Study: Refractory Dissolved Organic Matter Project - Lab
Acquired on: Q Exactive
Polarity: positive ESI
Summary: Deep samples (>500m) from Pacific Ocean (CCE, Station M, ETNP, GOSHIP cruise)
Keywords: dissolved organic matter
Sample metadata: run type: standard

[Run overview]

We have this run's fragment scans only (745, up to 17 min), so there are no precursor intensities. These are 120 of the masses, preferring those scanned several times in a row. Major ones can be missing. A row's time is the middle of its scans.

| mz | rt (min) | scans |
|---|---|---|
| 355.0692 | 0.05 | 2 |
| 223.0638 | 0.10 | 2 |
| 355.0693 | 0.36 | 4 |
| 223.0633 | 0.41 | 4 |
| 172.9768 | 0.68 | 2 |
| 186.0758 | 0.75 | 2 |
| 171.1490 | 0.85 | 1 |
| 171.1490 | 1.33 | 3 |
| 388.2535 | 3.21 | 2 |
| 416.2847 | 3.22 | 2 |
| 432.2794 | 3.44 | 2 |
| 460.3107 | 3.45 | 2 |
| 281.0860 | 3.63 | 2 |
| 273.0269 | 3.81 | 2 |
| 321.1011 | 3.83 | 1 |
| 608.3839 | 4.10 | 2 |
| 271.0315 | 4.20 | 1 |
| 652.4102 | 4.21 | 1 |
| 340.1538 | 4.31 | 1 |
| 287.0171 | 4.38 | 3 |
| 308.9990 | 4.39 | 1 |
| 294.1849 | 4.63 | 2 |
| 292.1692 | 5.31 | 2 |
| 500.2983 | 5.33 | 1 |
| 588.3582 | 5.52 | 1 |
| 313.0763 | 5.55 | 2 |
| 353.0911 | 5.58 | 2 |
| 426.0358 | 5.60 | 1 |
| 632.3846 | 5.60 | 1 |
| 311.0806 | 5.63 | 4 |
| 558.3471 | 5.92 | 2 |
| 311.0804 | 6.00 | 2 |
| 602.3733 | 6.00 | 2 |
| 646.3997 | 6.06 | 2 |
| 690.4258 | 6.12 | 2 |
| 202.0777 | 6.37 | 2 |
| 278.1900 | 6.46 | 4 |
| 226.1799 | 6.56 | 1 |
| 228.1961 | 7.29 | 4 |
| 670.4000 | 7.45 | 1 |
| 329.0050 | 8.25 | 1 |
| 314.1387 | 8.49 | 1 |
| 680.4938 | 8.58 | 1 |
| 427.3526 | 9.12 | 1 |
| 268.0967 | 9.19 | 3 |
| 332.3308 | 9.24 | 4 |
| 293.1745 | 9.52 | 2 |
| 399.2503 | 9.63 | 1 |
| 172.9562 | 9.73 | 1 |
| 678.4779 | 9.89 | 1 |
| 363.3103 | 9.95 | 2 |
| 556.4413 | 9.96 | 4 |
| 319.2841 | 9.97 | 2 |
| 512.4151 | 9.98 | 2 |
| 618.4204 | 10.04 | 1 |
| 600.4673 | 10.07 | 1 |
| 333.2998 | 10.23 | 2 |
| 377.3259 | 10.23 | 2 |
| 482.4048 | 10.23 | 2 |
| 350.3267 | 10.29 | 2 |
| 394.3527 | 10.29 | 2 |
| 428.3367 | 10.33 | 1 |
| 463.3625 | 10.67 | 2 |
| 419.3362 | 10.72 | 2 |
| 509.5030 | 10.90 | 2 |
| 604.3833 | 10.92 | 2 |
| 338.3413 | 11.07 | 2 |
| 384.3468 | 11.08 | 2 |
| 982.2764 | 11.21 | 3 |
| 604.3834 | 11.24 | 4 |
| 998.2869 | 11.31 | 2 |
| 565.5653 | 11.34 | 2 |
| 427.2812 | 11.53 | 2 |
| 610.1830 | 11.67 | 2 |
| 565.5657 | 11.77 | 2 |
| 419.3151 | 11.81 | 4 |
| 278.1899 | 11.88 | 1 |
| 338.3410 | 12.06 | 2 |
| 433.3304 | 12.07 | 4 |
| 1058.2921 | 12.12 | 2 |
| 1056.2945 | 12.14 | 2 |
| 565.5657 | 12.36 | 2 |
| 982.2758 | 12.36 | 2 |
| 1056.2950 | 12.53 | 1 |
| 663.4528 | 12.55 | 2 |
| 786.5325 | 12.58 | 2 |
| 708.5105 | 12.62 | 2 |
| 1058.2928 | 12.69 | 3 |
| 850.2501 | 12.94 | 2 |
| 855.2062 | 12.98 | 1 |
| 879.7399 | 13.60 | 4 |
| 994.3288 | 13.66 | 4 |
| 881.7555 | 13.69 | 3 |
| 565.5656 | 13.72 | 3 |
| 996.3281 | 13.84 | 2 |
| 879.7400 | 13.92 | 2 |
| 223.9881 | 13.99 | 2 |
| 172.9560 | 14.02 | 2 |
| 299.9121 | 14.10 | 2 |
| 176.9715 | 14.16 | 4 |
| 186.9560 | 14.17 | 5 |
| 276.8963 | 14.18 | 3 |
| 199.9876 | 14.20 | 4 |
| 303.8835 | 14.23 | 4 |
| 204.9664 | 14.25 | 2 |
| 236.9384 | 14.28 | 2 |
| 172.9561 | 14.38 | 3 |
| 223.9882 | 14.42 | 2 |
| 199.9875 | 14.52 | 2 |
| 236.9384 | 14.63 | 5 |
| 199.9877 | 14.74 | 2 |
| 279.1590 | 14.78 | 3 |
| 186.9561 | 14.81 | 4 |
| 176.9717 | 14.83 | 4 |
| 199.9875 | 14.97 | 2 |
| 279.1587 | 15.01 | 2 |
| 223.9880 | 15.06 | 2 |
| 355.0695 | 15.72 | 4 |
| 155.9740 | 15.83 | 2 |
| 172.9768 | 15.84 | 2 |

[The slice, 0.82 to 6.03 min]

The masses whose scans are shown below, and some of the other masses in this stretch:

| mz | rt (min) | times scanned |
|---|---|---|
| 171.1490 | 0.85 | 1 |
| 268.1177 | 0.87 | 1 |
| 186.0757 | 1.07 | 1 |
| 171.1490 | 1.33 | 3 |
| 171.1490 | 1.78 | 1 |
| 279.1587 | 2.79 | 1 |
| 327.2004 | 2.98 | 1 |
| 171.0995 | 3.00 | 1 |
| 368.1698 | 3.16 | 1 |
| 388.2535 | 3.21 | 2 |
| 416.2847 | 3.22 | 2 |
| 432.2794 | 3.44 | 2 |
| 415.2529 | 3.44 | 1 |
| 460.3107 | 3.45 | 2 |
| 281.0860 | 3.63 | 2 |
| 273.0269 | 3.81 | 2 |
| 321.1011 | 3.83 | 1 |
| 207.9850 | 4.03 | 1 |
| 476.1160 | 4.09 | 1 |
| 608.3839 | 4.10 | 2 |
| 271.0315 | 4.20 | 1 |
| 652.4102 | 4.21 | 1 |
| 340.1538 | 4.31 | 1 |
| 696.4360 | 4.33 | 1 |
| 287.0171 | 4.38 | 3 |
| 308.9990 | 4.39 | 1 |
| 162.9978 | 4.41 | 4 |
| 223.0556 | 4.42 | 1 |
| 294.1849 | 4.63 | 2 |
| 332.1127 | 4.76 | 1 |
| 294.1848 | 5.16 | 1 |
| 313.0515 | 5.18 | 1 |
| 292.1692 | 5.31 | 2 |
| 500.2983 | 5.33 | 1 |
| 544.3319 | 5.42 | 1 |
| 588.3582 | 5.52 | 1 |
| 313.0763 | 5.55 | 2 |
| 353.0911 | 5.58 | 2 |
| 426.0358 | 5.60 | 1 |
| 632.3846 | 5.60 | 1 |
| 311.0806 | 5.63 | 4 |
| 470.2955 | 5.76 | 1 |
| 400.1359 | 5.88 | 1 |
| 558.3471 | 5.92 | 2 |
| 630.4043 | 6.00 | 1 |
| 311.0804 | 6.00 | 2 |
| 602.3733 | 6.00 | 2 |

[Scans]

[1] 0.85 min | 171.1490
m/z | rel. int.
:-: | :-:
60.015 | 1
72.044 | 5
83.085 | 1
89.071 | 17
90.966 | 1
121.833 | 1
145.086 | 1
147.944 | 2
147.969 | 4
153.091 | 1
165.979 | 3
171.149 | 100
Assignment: Ion C9H19N2O+, likely [M+H]+ of C9H18N2O; structure open.

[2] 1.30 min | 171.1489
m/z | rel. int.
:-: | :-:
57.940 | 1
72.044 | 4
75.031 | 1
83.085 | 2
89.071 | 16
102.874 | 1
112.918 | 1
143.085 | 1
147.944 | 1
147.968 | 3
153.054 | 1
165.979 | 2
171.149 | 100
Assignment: Ion C9H19N2O+, likely [M+H]+ of C9H18N2O; structure open.

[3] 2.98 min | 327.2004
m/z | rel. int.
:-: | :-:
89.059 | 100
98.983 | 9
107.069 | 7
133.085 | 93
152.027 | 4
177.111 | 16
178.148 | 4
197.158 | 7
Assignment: Best structure, with high confidence: heptaethylene glycol, OCCOCCOCCOCCOCCOCCOCCO (C14H30O8, [M+H]+). Class: Organooxygen compounds.
Possible structures for C14H30O8 [M+H]+ (probability): heptaethylene glycol, OCCOCCOCCOCCOCCOCCOCCO (95%) | not listed (5%)

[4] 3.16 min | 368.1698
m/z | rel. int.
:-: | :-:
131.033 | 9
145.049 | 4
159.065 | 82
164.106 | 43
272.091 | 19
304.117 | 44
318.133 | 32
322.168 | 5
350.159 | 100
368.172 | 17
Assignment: Ion C18H26NO7+, likely [M+H]+ of C18H25NO7; structure open.

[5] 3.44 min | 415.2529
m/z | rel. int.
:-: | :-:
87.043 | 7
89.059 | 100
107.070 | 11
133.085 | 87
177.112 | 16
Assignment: Best structure, with high confidence: Nonaethylene glycol, OCCOCCOCCOCCOCCOCCOCCOCCOCCO (C18H38O10, [M+H]+). Class: Organooxygen compounds.
Possible structures for C18H38O10 [M+H]+ (probability): Nonaethylene glycol, OCCOCCOCCOCCOCCOCCOCCOCCOCCO (92%) | not listed (8%)

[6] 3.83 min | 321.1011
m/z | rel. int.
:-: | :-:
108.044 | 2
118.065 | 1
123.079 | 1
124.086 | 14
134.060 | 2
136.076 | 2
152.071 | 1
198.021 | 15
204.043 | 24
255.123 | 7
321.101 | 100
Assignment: [M+H]+ of N4-Acetylsulfamethazine (C14H16N4O3S); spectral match. CC(O)=Nc1ccc(S(=O)(=O)Nc2nc(C)cc(C)n2)cc1. Compound class: Benzene and substituted derivatives.

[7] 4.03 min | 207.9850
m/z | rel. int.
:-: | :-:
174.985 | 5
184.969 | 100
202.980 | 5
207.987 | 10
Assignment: Reads as inorganic or metal-containing ion.

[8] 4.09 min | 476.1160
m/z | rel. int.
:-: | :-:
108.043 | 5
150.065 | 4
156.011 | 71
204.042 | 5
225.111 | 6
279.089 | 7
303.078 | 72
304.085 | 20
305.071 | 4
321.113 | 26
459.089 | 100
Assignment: Ion C19H22N7O4S2+, likely [M+H]+ of C19H21N7O4S2; structure open. Class: Benzene and substituted derivatives.
Possible structures for C19H21N7O4S2 [M+H]+ (probability): Cc1cc(C)nc(NS(=O)(=O)c2ccc(NC(N)=NS(=O)(=O)c3ccc(N)cc3)cc2)n1 (in silico) (20%) | not listed (80%)

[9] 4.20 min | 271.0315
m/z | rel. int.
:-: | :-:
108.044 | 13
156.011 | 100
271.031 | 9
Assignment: Best structure, with high confidence: sulfamethizole, Cc1nnc(NS(=O)(=O)c2ccc(N)cc2)s1 (C9H10N4O2S2, [M+H]+). Class: Benzene and substituted derivatives.
Possible structures for C9H10N4O2S2 [M+H]+ (probability): sulfamethizole, Cc1nnc(NS(=O)(=O)c2ccc(N)cc2)s1 (92%) | not listed (8%)

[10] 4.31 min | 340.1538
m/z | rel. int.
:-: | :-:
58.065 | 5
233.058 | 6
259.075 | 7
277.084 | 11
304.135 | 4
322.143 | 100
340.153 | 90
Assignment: Ion formula C20H22NO4+; adduct and structure open.

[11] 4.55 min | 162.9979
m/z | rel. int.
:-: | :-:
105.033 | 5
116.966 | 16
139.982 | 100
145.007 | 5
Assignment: Reads as inorganic or metal-containing ion.

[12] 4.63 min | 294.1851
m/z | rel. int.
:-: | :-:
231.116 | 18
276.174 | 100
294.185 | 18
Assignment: Ion C20H24NO+, likely [M+H]+ of C20H23NO; structure open. Class: Dibenzocycloheptenes.
Possible structures for C20H23NO [M+H]+ (probability): E-10-Hydroxyamitriptyline, CN(C)CCC=C1c2ccccc2CC(O)c2ccccc21 (41%) | CN(C)CCCC1(O)c2ccccc2C=Cc2ccccc21 (15%) | CN(C)CCCC1(O)C=c2ccccc2=Cc2ccccc21 (10%) | not listed (34%)

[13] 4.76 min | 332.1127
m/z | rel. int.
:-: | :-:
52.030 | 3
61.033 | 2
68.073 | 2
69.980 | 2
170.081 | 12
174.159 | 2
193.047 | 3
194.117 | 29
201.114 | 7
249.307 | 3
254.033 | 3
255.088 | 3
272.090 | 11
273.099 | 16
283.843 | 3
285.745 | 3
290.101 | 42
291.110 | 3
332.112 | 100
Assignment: Best ion formula, uncertain: C17H18NO6+.

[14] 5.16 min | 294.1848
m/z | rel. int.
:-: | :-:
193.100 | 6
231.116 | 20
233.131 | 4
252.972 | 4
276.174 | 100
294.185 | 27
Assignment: Ion C20H24NO+, likely [M+H]+ of C20H23NO; structure open. Class: Dibenzocycloheptenes.
Possible structures for C20H23NO [M+H]+ (probability): E-10-Hydroxyamitriptyline, CN(C)CCC=C1c2ccccc2CC(O)c2ccccc21 (31%) | CN(C)CCCC1(O)c2ccccc2C=Cc2ccccc21 (15%) | CN(C)CCCC1(O)C=c2ccccc2=Cc2ccccc21 (10%) | not listed (44%)

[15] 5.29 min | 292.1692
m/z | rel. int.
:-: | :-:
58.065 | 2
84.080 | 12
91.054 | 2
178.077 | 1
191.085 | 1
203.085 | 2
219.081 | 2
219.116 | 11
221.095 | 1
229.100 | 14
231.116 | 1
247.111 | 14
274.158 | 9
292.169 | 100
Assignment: Ion C20H22NO+, likely [M+H]+ of C20H21NO; structure open. Class: Dibenzocycloheptenes.
Possible structures for C20H21NO [M+H]+ (probability): CN(C)CCC=C1c2ccccc2C2OC2c2ccccc21 (24%) | CN(C)CCC=C1c2ccccc2CC(=O)c2ccccc21 (in silico) (14%) | not listed (62%)

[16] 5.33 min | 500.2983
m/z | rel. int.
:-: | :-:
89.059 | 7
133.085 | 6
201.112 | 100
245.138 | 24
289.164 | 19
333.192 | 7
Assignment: Fragments with one fitting formula: 133.085 C6H13O3+, 89.059 C4H9O2+. Ranked ion formulas (unconfirmed): C29H42NO6+ 0.11. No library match.

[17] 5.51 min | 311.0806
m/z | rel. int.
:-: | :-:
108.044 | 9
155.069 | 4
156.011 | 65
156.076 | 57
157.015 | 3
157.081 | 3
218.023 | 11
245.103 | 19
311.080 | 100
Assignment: Neutral formula C12H14N4O4S ([M+H]+); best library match Sulfadimethoxine, SMILES COc1cc(NS(=O)(=O)c2ccc(N)cc2)nc(OC)n1. Compound class: Benzenoids > Benzene and substituted derivatives.

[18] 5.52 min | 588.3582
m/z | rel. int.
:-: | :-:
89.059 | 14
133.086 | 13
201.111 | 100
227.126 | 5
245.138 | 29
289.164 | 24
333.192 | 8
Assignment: Ion C26H54NO13+, likely [M+NH4]+ of C26H50O13; structure open. Class: Fatty Acyls.
Possible structures for C26H50O13 [M+NH4]+ (probability): O=C(CCCCCCC(=O)OCCOCCOCCOCCOCCO)OCCOCCOCCOCCO (in silico) (19%) | not listed (81%)

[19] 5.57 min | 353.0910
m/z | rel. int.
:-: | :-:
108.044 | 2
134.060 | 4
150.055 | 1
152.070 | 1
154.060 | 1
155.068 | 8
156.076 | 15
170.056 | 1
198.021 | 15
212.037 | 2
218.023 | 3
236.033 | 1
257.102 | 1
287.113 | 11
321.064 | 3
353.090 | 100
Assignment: N4-Acetylsulfadimethoxine, C14H16N4O5S, [M+H]+, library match (level 2). SMILES N(C(C)=O)c1ccc(S(=O)(=O)Nc2nc(OC)cc(OC)n2)cc1. Belongs to Benzenoids > Benzene and substituted derivatives.

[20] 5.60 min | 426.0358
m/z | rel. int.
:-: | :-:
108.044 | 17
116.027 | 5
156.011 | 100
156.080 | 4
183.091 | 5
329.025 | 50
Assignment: Ion C15H16N5O4S3+, likely [M+H]+ of C15H15N5O4S3; structure open. Class: Benzene and substituted derivatives.
Possible structures for C15H15N5O4S3 [M+H]+ (probability): Cc1nnc(NS(=O)(=O)c2ccc(NS(=O)(=O)c3ccc(N)cc3)cc2)s1 (in silico) (22%) | not listed (78%)

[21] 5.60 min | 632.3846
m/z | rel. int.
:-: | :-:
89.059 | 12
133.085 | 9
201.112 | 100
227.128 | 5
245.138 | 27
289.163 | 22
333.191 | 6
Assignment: Ion C28H58NO14+, likely [M+NH4]+ of C28H54O14; structure open.
Possible structures for C28H54O14 [M+NH4]+ (probability): O=C(CCCCCCC(=O)OCCOCCOCCOCCOCCO)OCCOCCOCCOCCOCCO (in silico) (13%) | O=C(O)CCCCCCC(=O)OCCOCCOCCOCCOCCOCCOCCOCCOCCOCCO (in silico) (6%) | not listed (81%)

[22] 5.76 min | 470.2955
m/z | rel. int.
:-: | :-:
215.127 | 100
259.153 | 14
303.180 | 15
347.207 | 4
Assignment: Ion C21H44NO10+, likely [M+NH4]+ of C21H40O10; structure open.
Possible structures for C21H40O10 [M+NH4]+ (probability): O=C(O)CCCCCCCC(=O)OCCOCCOCCOCCOCCOCCO (in silico) (21%) | not listed (79%)

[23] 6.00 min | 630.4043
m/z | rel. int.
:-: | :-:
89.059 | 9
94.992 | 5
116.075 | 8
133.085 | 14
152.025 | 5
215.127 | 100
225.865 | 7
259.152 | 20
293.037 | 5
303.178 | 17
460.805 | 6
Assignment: Ion C29H60NO13+, likely [M+NH4]+ of C29H56O13; structure open.

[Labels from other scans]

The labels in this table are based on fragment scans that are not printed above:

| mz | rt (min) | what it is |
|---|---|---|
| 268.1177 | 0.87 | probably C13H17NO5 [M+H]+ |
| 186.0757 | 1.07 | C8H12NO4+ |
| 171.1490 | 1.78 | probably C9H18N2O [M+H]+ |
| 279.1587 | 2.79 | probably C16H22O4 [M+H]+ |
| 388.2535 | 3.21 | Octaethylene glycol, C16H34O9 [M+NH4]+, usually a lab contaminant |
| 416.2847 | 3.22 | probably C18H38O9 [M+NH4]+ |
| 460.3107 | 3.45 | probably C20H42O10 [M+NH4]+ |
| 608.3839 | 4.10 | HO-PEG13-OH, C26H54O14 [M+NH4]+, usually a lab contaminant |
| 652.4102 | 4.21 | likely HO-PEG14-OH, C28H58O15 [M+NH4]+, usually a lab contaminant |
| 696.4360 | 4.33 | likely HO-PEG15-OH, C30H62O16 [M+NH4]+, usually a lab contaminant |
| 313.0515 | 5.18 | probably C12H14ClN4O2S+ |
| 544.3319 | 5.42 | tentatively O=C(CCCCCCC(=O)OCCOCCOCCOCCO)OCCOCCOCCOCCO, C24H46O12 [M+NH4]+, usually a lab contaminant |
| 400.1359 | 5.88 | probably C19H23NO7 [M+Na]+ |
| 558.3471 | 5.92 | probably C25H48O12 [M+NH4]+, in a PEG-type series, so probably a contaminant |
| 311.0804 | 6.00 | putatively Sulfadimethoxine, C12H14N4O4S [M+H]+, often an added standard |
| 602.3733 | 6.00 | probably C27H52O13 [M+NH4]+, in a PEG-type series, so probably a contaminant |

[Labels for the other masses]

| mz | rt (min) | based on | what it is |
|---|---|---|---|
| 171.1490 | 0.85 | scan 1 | probably C9H18N2O [M+H]+ |
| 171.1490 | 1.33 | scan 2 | probably C9H18N2O [M+H]+ |
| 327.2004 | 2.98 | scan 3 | heptaethylene glycol, C14H30O8 [M+H]+, usually a lab contaminant |
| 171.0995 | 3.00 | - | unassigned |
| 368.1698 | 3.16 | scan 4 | probably C18H25NO7 [M+H]+ |
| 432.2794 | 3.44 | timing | probably [M+NH4]+ of the molecule that gives 415.2529 (Nonaethylene glycol), usually a lab contaminant |
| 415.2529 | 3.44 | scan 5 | Nonaethylene glycol, C18H38O10 [M+H]+, usually a lab contaminant |
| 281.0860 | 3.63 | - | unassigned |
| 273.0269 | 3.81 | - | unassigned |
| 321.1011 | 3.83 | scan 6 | putatively N4-Acetylsulfamethazine, C14H16N4O3S [M+H]+ |
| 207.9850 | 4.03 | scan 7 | probably an inorganic or metal-containing ion |
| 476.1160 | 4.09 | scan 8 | probably C19H21N7O4S2 [M+H]+ |
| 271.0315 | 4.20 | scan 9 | sulfamethizole, C9H10N4O2S2 [M+H]+, often an added standard |
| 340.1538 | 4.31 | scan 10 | C20H22NO4+ |
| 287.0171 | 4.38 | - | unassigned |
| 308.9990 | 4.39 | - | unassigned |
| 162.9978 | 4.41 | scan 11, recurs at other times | probably an inorganic or metal-containing ion (perhaps background, or a peak's tail) |
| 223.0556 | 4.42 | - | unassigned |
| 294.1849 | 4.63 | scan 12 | probably C20H23NO [M+H]+ |
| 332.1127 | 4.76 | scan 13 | tentatively C17H18NO6+ |
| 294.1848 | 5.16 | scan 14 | probably C20H23NO [M+H]+ |
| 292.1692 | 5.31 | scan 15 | probably C20H21NO [M+H]+ |
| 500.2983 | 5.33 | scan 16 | unassigned |
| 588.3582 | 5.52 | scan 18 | probably C26H50O13 [M+NH4]+ |
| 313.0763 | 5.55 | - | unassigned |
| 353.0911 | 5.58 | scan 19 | putatively N4-Acetylsulfadimethoxine, C14H16N4O5S [M+H]+ |
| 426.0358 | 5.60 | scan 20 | probably C15H15N5O4S3 [M+H]+ |
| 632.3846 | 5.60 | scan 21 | probably C28H54O14 [M+NH4]+ |
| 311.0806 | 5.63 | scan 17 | putatively Sulfadimethoxine, C12H14N4O4S [M+H]+, often an added standard |
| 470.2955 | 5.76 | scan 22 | probably C21H40O10 [M+NH4]+, in a PEG-type series, so probably a contaminant |
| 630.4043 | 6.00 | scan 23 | probably C29H56O13 [M+NH4]+ |

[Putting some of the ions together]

- At 3.44 min, 2 masses probably come from one molecule, Nonaethylene glycol (C18H38O10), usually a lab contaminant: 415.2529 [M+H]+ and 432.2794 [M+NH4]+.